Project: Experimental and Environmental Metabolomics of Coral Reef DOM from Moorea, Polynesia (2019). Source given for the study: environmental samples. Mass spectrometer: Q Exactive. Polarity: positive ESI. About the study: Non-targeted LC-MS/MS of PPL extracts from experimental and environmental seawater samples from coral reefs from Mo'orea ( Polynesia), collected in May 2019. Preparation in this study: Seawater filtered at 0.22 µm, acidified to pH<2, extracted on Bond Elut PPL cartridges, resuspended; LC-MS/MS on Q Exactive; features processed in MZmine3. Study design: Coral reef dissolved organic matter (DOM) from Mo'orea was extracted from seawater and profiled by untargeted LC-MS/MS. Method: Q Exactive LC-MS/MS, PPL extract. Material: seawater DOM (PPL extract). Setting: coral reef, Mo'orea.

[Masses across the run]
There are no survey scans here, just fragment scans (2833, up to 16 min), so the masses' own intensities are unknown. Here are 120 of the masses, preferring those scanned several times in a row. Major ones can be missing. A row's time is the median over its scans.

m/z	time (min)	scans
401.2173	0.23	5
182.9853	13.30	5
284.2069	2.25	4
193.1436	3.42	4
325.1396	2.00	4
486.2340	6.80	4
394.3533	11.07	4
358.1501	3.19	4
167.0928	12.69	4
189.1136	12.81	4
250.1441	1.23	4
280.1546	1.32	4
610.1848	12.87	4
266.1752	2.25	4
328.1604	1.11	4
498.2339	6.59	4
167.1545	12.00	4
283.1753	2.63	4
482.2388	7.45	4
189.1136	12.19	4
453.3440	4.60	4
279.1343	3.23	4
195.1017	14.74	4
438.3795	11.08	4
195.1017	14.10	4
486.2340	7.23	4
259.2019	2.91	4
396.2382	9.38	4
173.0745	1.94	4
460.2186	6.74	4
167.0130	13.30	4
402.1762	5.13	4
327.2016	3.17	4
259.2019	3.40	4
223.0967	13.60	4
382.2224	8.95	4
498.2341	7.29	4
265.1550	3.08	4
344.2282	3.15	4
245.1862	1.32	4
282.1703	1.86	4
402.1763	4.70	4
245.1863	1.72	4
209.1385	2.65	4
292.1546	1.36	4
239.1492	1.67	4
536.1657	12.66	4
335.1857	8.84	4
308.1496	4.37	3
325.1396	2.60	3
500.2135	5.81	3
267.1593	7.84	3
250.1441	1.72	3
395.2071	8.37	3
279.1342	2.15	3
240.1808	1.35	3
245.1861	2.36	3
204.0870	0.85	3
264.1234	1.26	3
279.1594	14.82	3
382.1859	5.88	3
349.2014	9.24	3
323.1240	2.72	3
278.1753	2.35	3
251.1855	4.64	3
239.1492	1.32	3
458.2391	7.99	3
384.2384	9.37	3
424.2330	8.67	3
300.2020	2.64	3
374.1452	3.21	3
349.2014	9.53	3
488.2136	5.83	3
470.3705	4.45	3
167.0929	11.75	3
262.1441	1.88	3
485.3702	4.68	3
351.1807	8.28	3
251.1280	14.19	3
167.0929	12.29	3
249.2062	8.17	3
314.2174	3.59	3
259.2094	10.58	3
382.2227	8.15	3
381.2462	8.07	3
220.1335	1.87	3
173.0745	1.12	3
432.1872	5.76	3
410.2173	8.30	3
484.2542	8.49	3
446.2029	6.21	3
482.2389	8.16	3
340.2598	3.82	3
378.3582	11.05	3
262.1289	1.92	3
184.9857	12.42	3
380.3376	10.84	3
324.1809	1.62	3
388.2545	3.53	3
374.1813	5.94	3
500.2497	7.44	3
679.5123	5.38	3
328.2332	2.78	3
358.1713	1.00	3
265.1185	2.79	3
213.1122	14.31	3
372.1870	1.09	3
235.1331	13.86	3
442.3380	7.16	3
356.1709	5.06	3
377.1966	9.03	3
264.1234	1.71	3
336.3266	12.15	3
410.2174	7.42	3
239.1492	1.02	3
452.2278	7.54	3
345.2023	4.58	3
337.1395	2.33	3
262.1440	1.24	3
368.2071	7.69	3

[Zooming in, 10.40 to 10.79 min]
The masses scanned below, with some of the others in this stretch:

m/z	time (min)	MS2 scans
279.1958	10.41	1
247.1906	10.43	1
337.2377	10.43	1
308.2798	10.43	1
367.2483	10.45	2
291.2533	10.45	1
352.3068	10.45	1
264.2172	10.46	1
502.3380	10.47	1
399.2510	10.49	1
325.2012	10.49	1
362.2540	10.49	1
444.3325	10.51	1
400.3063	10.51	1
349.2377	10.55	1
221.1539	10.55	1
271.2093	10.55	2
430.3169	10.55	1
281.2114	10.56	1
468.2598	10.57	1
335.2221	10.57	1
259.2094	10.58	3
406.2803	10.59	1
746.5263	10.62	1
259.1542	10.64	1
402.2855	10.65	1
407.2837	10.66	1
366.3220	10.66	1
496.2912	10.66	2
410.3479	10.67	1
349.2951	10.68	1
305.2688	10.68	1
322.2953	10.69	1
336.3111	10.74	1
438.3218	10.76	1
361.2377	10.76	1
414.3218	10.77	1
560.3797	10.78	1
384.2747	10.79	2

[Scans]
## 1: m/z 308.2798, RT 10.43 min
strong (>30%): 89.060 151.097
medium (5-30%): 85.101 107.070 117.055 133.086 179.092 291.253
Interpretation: [M+NH4]+ of C16H34O4; a weak lead is 2-[2-(2-decoxyethoxy)ethoxy]ethanol, CCCCCCCCCCOCCOCCOCCO or something close to it. (p = 0.56). Likely class: Organooxygen compounds.
Peak assignments:
  m/z 85.101 C6H13+
  m/z 107.070 C4H11O3+
  m/z 117.055 C5H9O3+
  m/z 151.097 C6H15O4+
  m/z 291.253 C16H35O4+ (NH3 lost)

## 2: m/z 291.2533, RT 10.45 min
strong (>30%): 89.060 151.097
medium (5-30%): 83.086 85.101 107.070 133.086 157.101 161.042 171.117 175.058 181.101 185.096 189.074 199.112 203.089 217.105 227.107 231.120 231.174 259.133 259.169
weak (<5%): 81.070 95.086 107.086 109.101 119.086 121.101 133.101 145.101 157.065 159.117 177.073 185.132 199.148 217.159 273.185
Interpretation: Comes out with scan 1, and the two masses fit one molecule, C16H34O4, as [M+NH4]+ there and [M+H]+ here. [M+H]+ of C16H34O4; a weak lead is 2-[2-(2-decoxyethoxy)ethoxy]ethanol, CCCCCCCCCCOCCOCCOCCO or something close to it. (p = 0.51).
Peak assignments:
  m/z 81.070 C6H9+
  m/z 83.086 C6H11+
  m/z 85.101 C6H13+
  m/z 95.086 C7H11+
  m/z 107.070 C4H11O3+
  m/z 109.101 C8H13+
  m/z 121.101 C9H13+
  m/z 133.101 C10H13+
  m/z 151.097 C6H15O4+

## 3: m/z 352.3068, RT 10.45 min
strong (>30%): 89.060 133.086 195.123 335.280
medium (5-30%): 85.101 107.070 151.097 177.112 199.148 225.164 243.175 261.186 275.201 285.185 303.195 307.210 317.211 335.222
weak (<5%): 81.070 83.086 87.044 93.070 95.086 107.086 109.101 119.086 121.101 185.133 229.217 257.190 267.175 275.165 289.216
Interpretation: Neutral losses: NH3 to 335.280. Fragments with one fitting formula: 151.097 C6H15O4+, 133.086 C6H13O3+, 107.070 C4H11O3+, 89.060 C4H9O2+, 85.101 C6H13+.

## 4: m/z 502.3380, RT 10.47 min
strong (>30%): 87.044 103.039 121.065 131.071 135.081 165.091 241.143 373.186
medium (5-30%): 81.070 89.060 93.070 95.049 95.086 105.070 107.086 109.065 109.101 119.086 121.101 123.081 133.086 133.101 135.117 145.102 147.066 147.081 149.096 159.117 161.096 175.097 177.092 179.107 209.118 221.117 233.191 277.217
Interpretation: [M+NH4]+ of C26H44O8; best candidate, uncertain: CC(C)(C)CC(C)(C)c1ccc(OCCOCCOCCOCCOCCOCC(=O)O)cc1. (p = 0.56).
Ranked candidates for C26H44O8 [M+NH4]+:
  0.56 CC(C)(C)CC(C)(C)c1ccc(OCCOCCOCCOCCOCCOCC(=O)O)cc1
  0.12 CCCCCCCCc1ccc(OCCOCCOCCOCCOCCOCC(=O)O)cc1
  0.03 CCCCCC(C)(C)c1ccc(OCCOCCOCCOCCOCCOCC(=O)O)cc1
  0.29 none of these
Peak assignments:
  m/z 81.070 C6H9+
  m/z 87.044 C4H7O2+
  m/z 89.060 C4H9O2+
  m/z 93.070 C7H9+
  m/z 95.049 C6H7O+
  m/z 95.086 C7H11+
  m/z 103.039 C4H7O3+
  m/z 105.070 C8H9+
  m/z 107.086 C8H11+
  m/z 109.065 C7H9O+
  m/z 109.101 C8H13+
  m/z 119.086 C9H11+
  m/z 121.065 C8H9O+
  m/z 121.101 C9H13+
  m/z 123.081 C8H11O+
  m/z 131.071 C6H11O3+
  m/z 133.086 C6H13O3+
  m/z 133.101 C10H13+
  m/z 135.081 C9H11O+
  m/z 135.117 C10H15+
  m/z 145.102 C11H13+
  m/z 147.066 C6H11O4+
  m/z 147.081 C10H11O+
  m/z 149.096 C10H13O+
  m/z 159.117 C12H15+
  m/z 161.096 C11H13O+
  m/z 165.091 C10H13O2+
  m/z 175.097 C8H15O4+
  m/z 177.092 C11H13O2+
  m/z 179.107 C11H15O2+
  m/z 209.118 C12H17O3+
  m/z 221.117 C13H17O3+
  m/z 233.191 C16H25O+
  m/z 241.143 C13H21O4+
  m/z 277.217 C18H29O2+
  m/z 373.186 C18H29O8+

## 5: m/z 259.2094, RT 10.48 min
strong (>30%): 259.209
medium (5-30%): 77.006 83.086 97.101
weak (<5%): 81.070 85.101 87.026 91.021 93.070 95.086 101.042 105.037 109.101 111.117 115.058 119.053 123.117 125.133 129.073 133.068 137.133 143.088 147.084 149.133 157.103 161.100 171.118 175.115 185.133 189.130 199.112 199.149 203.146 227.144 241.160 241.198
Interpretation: C15H31OS+; most likely C15H30OS as [M+H]+. No structure assigned. (p = 0.92).
Peak assignments:
  m/z 77.006 C2H5OS+
  m/z 81.070 C6H9+
  m/z 83.086 C6H11+
  m/z 85.101 C6H13+
  m/z 87.026 C4H7S+
  m/z 91.021 C3H7OS+
  m/z 95.086 C7H11+
  m/z 97.101 C7H13+
  m/z 101.042 C5H9S+
  m/z 105.037 C4H9OS+
  m/z 109.101 C8H13+
  m/z 111.117 C8H15+
  m/z 115.058 C6H11S+
  m/z 119.053 C5H11OS+
  m/z 123.117 C9H15+
  m/z 125.133 C9H17+
  m/z 129.073 C7H13S+
  m/z 133.068 C6H13OS+
  m/z 137.133 C10H17+
  m/z 143.088 C8H15S+
  m/z 147.084 C7H15OS+
  m/z 161.100 C8H17OS+ (C7H14 lost)
  m/z 175.115 C9H19OS+ (C6H12 lost)
  m/z 189.130 C10H21OS+ (C5H10 lost)
  m/z 203.146 C11H23OS+ (C4H8 lost)
  m/z 241.198 C15H29S+ (H2O lost)
  m/z 259.209 precursor

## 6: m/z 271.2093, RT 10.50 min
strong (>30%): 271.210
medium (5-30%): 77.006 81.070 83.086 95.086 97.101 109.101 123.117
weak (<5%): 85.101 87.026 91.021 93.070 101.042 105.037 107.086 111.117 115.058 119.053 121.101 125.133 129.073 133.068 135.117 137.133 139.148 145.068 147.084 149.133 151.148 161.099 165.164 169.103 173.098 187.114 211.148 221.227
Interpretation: C16H31OS+; most likely C16H30OS as [M+H]+. No structure assigned. (p = 0.88).
Peak assignments:
  m/z 77.006 C2H5OS+
  m/z 81.070 C6H9+
  m/z 83.086 C6H11+
  m/z 85.101 C6H13+
  m/z 87.026 C4H7S+
  m/z 91.021 C3H7OS+
  m/z 93.070 C7H9+
  m/z 95.086 C7H11+
  m/z 97.101 C7H13+
  m/z 101.042 C5H9S+
  m/z 105.037 C4H9OS+
  m/z 107.086 C8H11+
  m/z 109.101 C8H13+
  m/z 111.117 C8H15+
  m/z 115.058 C6H11S+
  m/z 119.053 C5H11OS+
  m/z 121.101 C9H13+
  m/z 123.117 C9H15+
  m/z 125.133 C9H17+
  m/z 129.073 C7H13S+
  m/z 133.068 C6H13OS+
  m/z 135.117 C10H15+
  m/z 137.133 C10H17+
  m/z 139.148 C10H19+
  m/z 145.068 C7H13OS+
  m/z 147.084 C7H15OS+
  m/z 149.133 C11H17+
  m/z 151.148 C11H19+
  m/z 161.099 C8H17OS+
  m/z 165.164 C12H21+
  m/z 221.227 C16H29+ (H2OS lost)
  m/z 271.210 precursor

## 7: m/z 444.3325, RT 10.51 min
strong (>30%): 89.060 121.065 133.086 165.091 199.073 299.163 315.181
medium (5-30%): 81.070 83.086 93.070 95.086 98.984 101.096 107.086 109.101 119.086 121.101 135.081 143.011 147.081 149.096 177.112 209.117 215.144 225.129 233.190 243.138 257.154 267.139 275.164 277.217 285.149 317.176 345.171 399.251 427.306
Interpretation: [M+NH4]+ of C24H42O6; a weak lead is CC(C)(C)CC(C)(C)c1ccc(OCCOCCOCCOCCOCCO)cc1 or something close to it. (p = 0.52). Likely class: Benzene and substituted derivatives.
Ranked candidates for C24H42O6 [M+NH4]+:
  0.35 CC(C)(C)CC(C)(C)c1ccc(OCCOCCOCCOCCOCCO)cc1
  0.65 none of these
Peak assignments:
  m/z 81.070 C6H9+
  m/z 83.086 C6H11+
  m/z 93.070 C7H9+
  m/z 95.086 C7H11+
  m/z 101.096 C6H13O+
  m/z 107.086 C8H11+
  m/z 109.101 C8H13+
  m/z 119.086 C9H11+
  m/z 121.065 C8H9O+
  m/z 121.101 C9H13+
  m/z 135.081 C9H11O+
  m/z 147.081 C10H11O+
  m/z 149.096 C10H13O+
  m/z 165.091 C10H13O2+
  m/z 209.117 C12H17O3+
  m/z 215.144 C15H19O+
  m/z 225.129 C16H17O+
  m/z 233.190 C16H25O+
  m/z 243.138 C16H19O2+
  m/z 315.181 C16H27O6+
  m/z 427.306 C24H43O6+ (NH3 lost)

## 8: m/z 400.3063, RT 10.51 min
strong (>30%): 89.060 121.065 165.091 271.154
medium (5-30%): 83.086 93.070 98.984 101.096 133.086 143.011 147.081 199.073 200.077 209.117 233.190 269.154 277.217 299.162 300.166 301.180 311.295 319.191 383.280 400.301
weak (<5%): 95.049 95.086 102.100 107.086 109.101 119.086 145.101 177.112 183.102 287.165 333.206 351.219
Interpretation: [M+NH4]+ of C22H38O5; a weak lead is Triton X-45(n=4), CC(C)(C)CC(C)(C)c1ccc(OCCOCCOCCOCCO)cc1 or something close to it. (p = 0.51).
Ranked candidates for C22H38O5 [M+NH4]+:
  0.35 Triton X-45(n=4), CC(C)(C)CC(C)(C)c1ccc(OCCOCCOCCOCCO)cc1
  0.65 none of these
Peak assignments:
  m/z 83.086 C6H11+
  m/z 93.070 C7H9+
  m/z 95.086 C7H11+
  m/z 101.096 C6H13O+
  m/z 109.101 C8H13+
  m/z 121.065 C8H9O+
  m/z 147.081 C10H11O+
  m/z 165.091 C10H13O2+
  m/z 183.102 C10H15O3+
  m/z 209.117 C12H17O3+
  m/z 271.154 C14H23O5+
  m/z 311.295 C20H39O2+ (C2H3NO3 lost)
  m/z 383.280 C22H39O5+ (NH3 lost)

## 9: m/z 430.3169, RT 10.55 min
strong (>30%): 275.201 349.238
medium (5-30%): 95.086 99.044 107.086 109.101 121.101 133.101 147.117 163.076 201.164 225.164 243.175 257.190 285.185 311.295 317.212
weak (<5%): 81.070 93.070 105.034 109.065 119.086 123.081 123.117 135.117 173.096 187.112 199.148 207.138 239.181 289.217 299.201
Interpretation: Ion formula C23H44NO6+; adduct and structure open. This scan alone may not settle the call.

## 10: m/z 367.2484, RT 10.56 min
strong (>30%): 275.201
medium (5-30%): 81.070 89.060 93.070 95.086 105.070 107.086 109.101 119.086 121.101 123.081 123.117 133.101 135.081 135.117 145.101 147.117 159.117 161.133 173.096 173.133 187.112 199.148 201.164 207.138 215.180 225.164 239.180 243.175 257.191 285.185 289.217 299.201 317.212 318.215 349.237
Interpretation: C21H35O5+; most likely C21H34O5 as [M+H]+. No structure assigned. (p = 0.95).
Peak assignments:
  m/z 81.070 C6H9+
  m/z 93.070 C7H9+
  m/z 95.086 C7H11+
  m/z 105.070 C8H9+
  m/z 107.086 C8H11+
  m/z 109.101 C8H13+
  m/z 119.086 C9H11+
  m/z 121.101 C9H13+
  m/z 123.081 C8H11O+
  m/z 123.117 C9H15+
  m/z 133.101 C10H13+
  m/z 135.081 C9H11O+
  m/z 135.117 C10H15+
  m/z 145.101 C11H13+
  m/z 147.117 C11H15+
  m/z 159.117 C12H15+
  m/z 161.133 C12H17+
  m/z 173.096 C12H13O+
  m/z 173.133 C13H17+
  m/z 187.112 C13H15O+
  m/z 199.148 C15H19+
  m/z 201.164 C15H21+
  m/z 207.138 C13H19O2+
  m/z 215.180 C16H23+
  m/z 239.180 C18H23+
  m/z 257.191 C18H25O+
  m/z 275.201 C18H27O2+ (C3H8O3 lost)
  m/z 285.185 C19H25O2+
  m/z 289.217 C19H29O2+ (C2H6O3 lost)
  m/z 299.201 C20H27O2+
  m/z 317.212 C20H29O3+
  m/z 349.237 C21H33O4+ (H2O lost)

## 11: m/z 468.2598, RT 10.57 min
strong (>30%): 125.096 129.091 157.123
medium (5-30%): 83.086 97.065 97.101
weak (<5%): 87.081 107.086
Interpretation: C24H38NO8+; most likely C24H34O8 as [M+NH4]+. No structure assigned. (p = 0.82).
Peak assignments:
  m/z 83.086 C6H11+
  m/z 87.081 C5H11O+
  m/z 97.065 C6H9O+
  m/z 97.101 C7H13+
  m/z 107.086 C8H11+
  m/z 125.096 C8H13O+
  m/z 129.091 C7H13O2+
  m/z 157.123 C9H17O2+

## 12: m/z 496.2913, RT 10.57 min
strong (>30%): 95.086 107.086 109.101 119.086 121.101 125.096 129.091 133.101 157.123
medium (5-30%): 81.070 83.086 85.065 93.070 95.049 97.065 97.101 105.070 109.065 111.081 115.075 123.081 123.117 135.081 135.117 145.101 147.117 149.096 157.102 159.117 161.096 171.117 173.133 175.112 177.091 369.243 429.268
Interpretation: Ion formula C26H42NO8+; adduct and structure open. (p = 0.97).
Peak assignments:
  m/z 81.070 C6H9+
  m/z 83.086 C6H11+
  m/z 85.065 C5H9O+
  m/z 93.070 C7H9+
  m/z 95.049 C6H7O+
  m/z 95.086 C7H11+
  m/z 97.065 C6H9O+
  m/z 97.101 C7H13+
  m/z 105.070 C8H9+
  m/z 107.086 C8H11+
  m/z 109.065 C7H9O+
  m/z 109.101 C8H13+
  m/z 111.081 C7H11O+
  m/z 115.075 C6H11O2+
  m/z 119.086 C9H11+
  m/z 121.101 C9H13+
  m/z 123.081 C8H11O+
  m/z 123.117 C9H15+
  m/z 125.096 C8H13O+
  m/z 129.091 C7H13O2+
  m/z 133.101 C10H13+
  m/z 135.081 C9H11O+
  m/z 135.117 C10H15+
  m/z 145.101 C11H13+
  m/z 147.117 C11H15+
  m/z 149.096 C10H13O+
  m/z 157.102 C12H13+
  m/z 157.123 C9H17O2+
  m/z 159.117 C12H15+
  m/z 161.096 C11H13O+
  m/z 171.117 C13H15+
  m/z 173.133 C13H17+
  m/z 175.112 C12H15O+
  m/z 177.091 C11H13O2+
  m/z 369.243 C24H33O3+

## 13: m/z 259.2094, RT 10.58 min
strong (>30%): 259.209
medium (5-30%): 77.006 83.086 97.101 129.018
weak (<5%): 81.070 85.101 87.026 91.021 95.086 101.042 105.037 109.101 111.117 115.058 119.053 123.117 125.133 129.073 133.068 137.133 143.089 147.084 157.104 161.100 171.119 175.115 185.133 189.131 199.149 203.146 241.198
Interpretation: C15H31OS+; most likely C15H30OS as [M+H]+. No structure assigned. (p = 0.92).
Peak assignments:
  m/z 77.006 C2H5OS+
  m/z 81.070 C6H9+
  m/z 83.086 C6H11+
  m/z 85.101 C6H13+
  m/z 87.026 C4H7S+
  m/z 91.021 C3H7OS+
  m/z 95.086 C7H11+
  m/z 97.101 C7H13+
  m/z 101.042 C5H9S+
  m/z 105.037 C4H9OS+
  m/z 109.101 C8H13+
  m/z 111.117 C8H15+
  m/z 115.058 C6H11S+
  m/z 119.053 C5H11OS+
  m/z 123.117 C9H15+
  m/z 125.133 C9H17+
  m/z 129.073 C7H13S+
  m/z 133.068 C6H13OS+
  m/z 137.133 C10H17+
  m/z 143.089 C8H15S+
  m/z 147.084 C7H15OS+
  m/z 157.104 C9H17S+
  m/z 161.100 C8H17OS+ (C7H14 lost)
  m/z 175.115 C9H19OS+ (C6H12 lost)
  m/z 189.131 C10H21OS+ (C5H10 lost)
  m/z 203.146 C11H23OS+ (C4H8 lost)
  m/z 241.198 C15H29S+ (H2O lost)
  m/z 259.209 precursor

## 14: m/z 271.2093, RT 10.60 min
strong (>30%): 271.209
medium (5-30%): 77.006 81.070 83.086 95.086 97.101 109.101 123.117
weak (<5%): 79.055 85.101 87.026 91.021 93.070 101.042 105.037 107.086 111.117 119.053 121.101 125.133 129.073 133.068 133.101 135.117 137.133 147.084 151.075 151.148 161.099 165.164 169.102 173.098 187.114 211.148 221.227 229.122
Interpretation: C16H31OS+; most likely C16H30OS as [M+H]+. No structure assigned. (p = 0.88).
Peak assignments:
  m/z 77.006 C2H5OS+
  m/z 79.055 C6H7+
  m/z 81.070 C6H9+
  m/z 83.086 C6H11+
  m/z 85.101 C6H13+
  m/z 87.026 C4H7S+
  m/z 91.021 C3H7OS+
  m/z 93.070 C7H9+
  m/z 95.086 C7H11+
  m/z 97.101 C7H13+
  m/z 101.042 C5H9S+
  m/z 105.037 C4H9OS+
  m/z 107.086 C8H11+
  m/z 109.101 C8H13+
  m/z 111.117 C8H15+
  m/z 119.053 C5H11OS+
  m/z 121.101 C9H13+
  m/z 123.117 C9H15+
  m/z 125.133 C9H17+
  m/z 129.073 C7H13S+
  m/z 133.068 C6H13OS+
  m/z 133.101 C10H13+
  m/z 135.117 C10H15+
  m/z 137.133 C10H17+
  m/z 147.084 C7H15OS+
  m/z 151.148 C11H19+
  m/z 161.099 C8H17OS+
  m/z 165.164 C12H21+
  m/z 221.227 C16H29+ (H2OS lost)
  m/z 271.209 precursor

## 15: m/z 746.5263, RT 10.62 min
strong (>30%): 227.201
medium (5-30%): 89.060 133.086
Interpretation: [M+NH4]+ of C36H72O14; probably CCCCCCCCCCCC(=O)OCCOCCOCCOCCOCCOCCOCCOCCOCCOCCOCCOCCO or a near isomer. (p = 0.70). Likely class: Fatty Acyls.
Peak assignments:
  m/z 89.060 C4H9O2+
  m/z 133.086 C6H13O3+
  m/z 227.201 C14H27O2+

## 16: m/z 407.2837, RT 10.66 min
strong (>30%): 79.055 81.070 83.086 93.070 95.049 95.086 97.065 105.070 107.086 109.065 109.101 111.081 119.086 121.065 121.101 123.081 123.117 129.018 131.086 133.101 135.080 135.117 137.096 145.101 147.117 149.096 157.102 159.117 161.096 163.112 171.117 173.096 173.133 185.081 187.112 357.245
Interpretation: Ion formula probably C20H40NO7+. What was isolated is the M+1 isotope of that ion. (p = 0.69)

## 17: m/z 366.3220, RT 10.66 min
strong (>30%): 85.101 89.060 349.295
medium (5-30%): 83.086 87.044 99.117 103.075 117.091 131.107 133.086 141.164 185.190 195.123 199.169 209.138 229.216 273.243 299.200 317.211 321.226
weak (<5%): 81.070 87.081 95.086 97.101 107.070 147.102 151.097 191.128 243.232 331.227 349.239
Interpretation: Neutral losses: NH3 to 349.295. Fragments with one fitting formula: 141.164 C10H21+, 133.086 C6H13O3+, 131.107 C7H15O2+, 117.091 C6H13O2+, 103.075 C5H11O2+, 99.117 C7H15+, 89.060 C4H9O2+, 87.044 C4H7O2+, 85.101 C6H13+, 83.086 C6H11+.

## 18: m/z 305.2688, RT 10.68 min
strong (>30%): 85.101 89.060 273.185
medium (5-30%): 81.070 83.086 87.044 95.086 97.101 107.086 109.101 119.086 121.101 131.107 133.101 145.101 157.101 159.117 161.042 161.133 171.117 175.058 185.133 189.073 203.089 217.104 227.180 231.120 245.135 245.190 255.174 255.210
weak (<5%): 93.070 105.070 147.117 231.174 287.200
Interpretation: Ion formula probably C17H37O4+. (p = 0.57).
Peak assignments:
  m/z 81.070 C6H9+
  m/z 83.086 C6H11+
  m/z 85.101 C6H13+
  m/z 87.044 C4H7O2+
  m/z 93.070 C7H9+
  m/z 95.086 C7H11+
  m/z 97.101 C7H13+
  m/z 105.070 C8H9+
  m/z 107.086 C8H11+
  m/z 109.101 C8H13+
  m/z 119.086 C9H11+
  m/z 121.101 C9H13+
  m/z 131.107 C7H15O2+
  m/z 133.101 C10H13+
  m/z 147.117 C11H15+
  m/z 161.133 C12H17+

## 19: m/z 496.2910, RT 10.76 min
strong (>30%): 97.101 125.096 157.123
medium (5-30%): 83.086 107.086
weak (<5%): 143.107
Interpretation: Ion formula probably C26H42NO8+. This scan alone may not settle the call. (p = 0.83).
Peak assignments:
  m/z 83.086 C6H11+
  m/z 97.101 C7H13+
  m/z 107.086 C8H11+
  m/z 125.096 C8H13O+
  m/z 143.107 C8H15O2+
  m/z 157.123 C9H17O2+

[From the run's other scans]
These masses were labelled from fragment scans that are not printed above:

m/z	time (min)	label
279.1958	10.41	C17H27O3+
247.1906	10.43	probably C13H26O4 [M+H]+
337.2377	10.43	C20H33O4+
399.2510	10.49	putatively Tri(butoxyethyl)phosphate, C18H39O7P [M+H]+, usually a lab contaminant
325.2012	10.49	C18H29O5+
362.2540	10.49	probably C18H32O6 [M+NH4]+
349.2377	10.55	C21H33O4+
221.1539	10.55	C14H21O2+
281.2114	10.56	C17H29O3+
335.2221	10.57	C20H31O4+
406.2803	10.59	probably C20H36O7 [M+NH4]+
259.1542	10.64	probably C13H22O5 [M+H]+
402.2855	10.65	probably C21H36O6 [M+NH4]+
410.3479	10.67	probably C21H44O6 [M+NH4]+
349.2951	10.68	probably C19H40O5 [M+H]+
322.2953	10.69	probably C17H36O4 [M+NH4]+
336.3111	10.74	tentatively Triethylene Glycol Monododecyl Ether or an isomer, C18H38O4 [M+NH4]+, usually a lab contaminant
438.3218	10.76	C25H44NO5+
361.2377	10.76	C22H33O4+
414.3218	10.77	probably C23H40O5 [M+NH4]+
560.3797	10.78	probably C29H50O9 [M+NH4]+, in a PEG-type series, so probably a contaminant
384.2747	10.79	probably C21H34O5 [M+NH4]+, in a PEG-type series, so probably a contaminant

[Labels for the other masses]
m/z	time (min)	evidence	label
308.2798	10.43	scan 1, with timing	probably [M+NH4]+ of the molecule that gives 291.2533 (tentatively 2-[2-(2-decoxyethoxy)ethoxy]ethanol or an isomer), usually a lab contaminant
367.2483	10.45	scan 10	probably C21H34O5 [M+H]+
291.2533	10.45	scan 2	tentatively 2-[2-(2-decoxyethoxy)ethoxy]ethanol or an isomer, C16H34O4 [M+H]+, usually a lab contaminant
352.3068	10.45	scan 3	not assigned
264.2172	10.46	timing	probably [M+NH4]+ of the molecule that gives 247.1906 (C13H26O4)
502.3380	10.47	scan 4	tentatively CC(C)(C)CC(C)(C)c1ccc(OCCOCCOCCOCCOCCOCC(=O)O)cc1, C26H44O8 [M+NH4]+, usually a lab contaminant
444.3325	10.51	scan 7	tentatively CC(C)(C)CC(C)(C)c1ccc(OCCOCCOCCOCCOCCO)cc1 or an isomer, C24H42O6 [M+NH4]+, usually a lab contaminant
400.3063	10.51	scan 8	tentatively Triton X-45(n=4) or an isomer, C22H38O5 [M+NH4]+, usually a lab contaminant
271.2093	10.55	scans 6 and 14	probably C16H30OS [M+H]+
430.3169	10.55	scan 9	probably C23H44NO6+
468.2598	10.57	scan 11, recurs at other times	probably C24H34O8 [M+NH4]+ (perhaps background, or a peak's tail)
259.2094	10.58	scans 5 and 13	probably C15H30OS [M+H]+
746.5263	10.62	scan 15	likely CCCCCCCCCCCC(=O)OCCOCCOCCOCCOCCOCCOCCOCCOCCOCCOCCOCCO or an isomer, C36H72O14 [M+NH4]+, usually a lab contaminant
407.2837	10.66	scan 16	perhaps an isotope peak of C20H40NO7+
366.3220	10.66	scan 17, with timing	probably [M+NH4]+ of the molecule that gives 349.2951 (C19H40O5)
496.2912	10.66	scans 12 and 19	C26H42NO8+
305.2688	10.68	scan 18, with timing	probably [M+H]+ of the molecule that gives 322.2953 (C17H36O4)

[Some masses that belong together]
- At 10.43 min, 2 masses probably come from one molecule, C13H26O4: 247.1906 [M+H]+ and 264.2172 [M+NH4]+.
- At 10.45 min, 2 masses probably come from one molecule, tentatively 2-[2-(2-decoxyethoxy)ethoxy]ethanol or an isomer (C16H34O4), usually a lab contaminant: 291.2533 [M+H]+ and 308.2798 [M+NH4]+.
- At 10.68 min, 2 masses probably come from one molecule, C19H40O5: 349.2951 [M+H]+ and 366.3220 [M+NH4]+.
- At 10.69 min, 2 masses probably come from one molecule, C17H36O4: 322.2953 [M+NH4]+ and 305.2688 [M+H]+.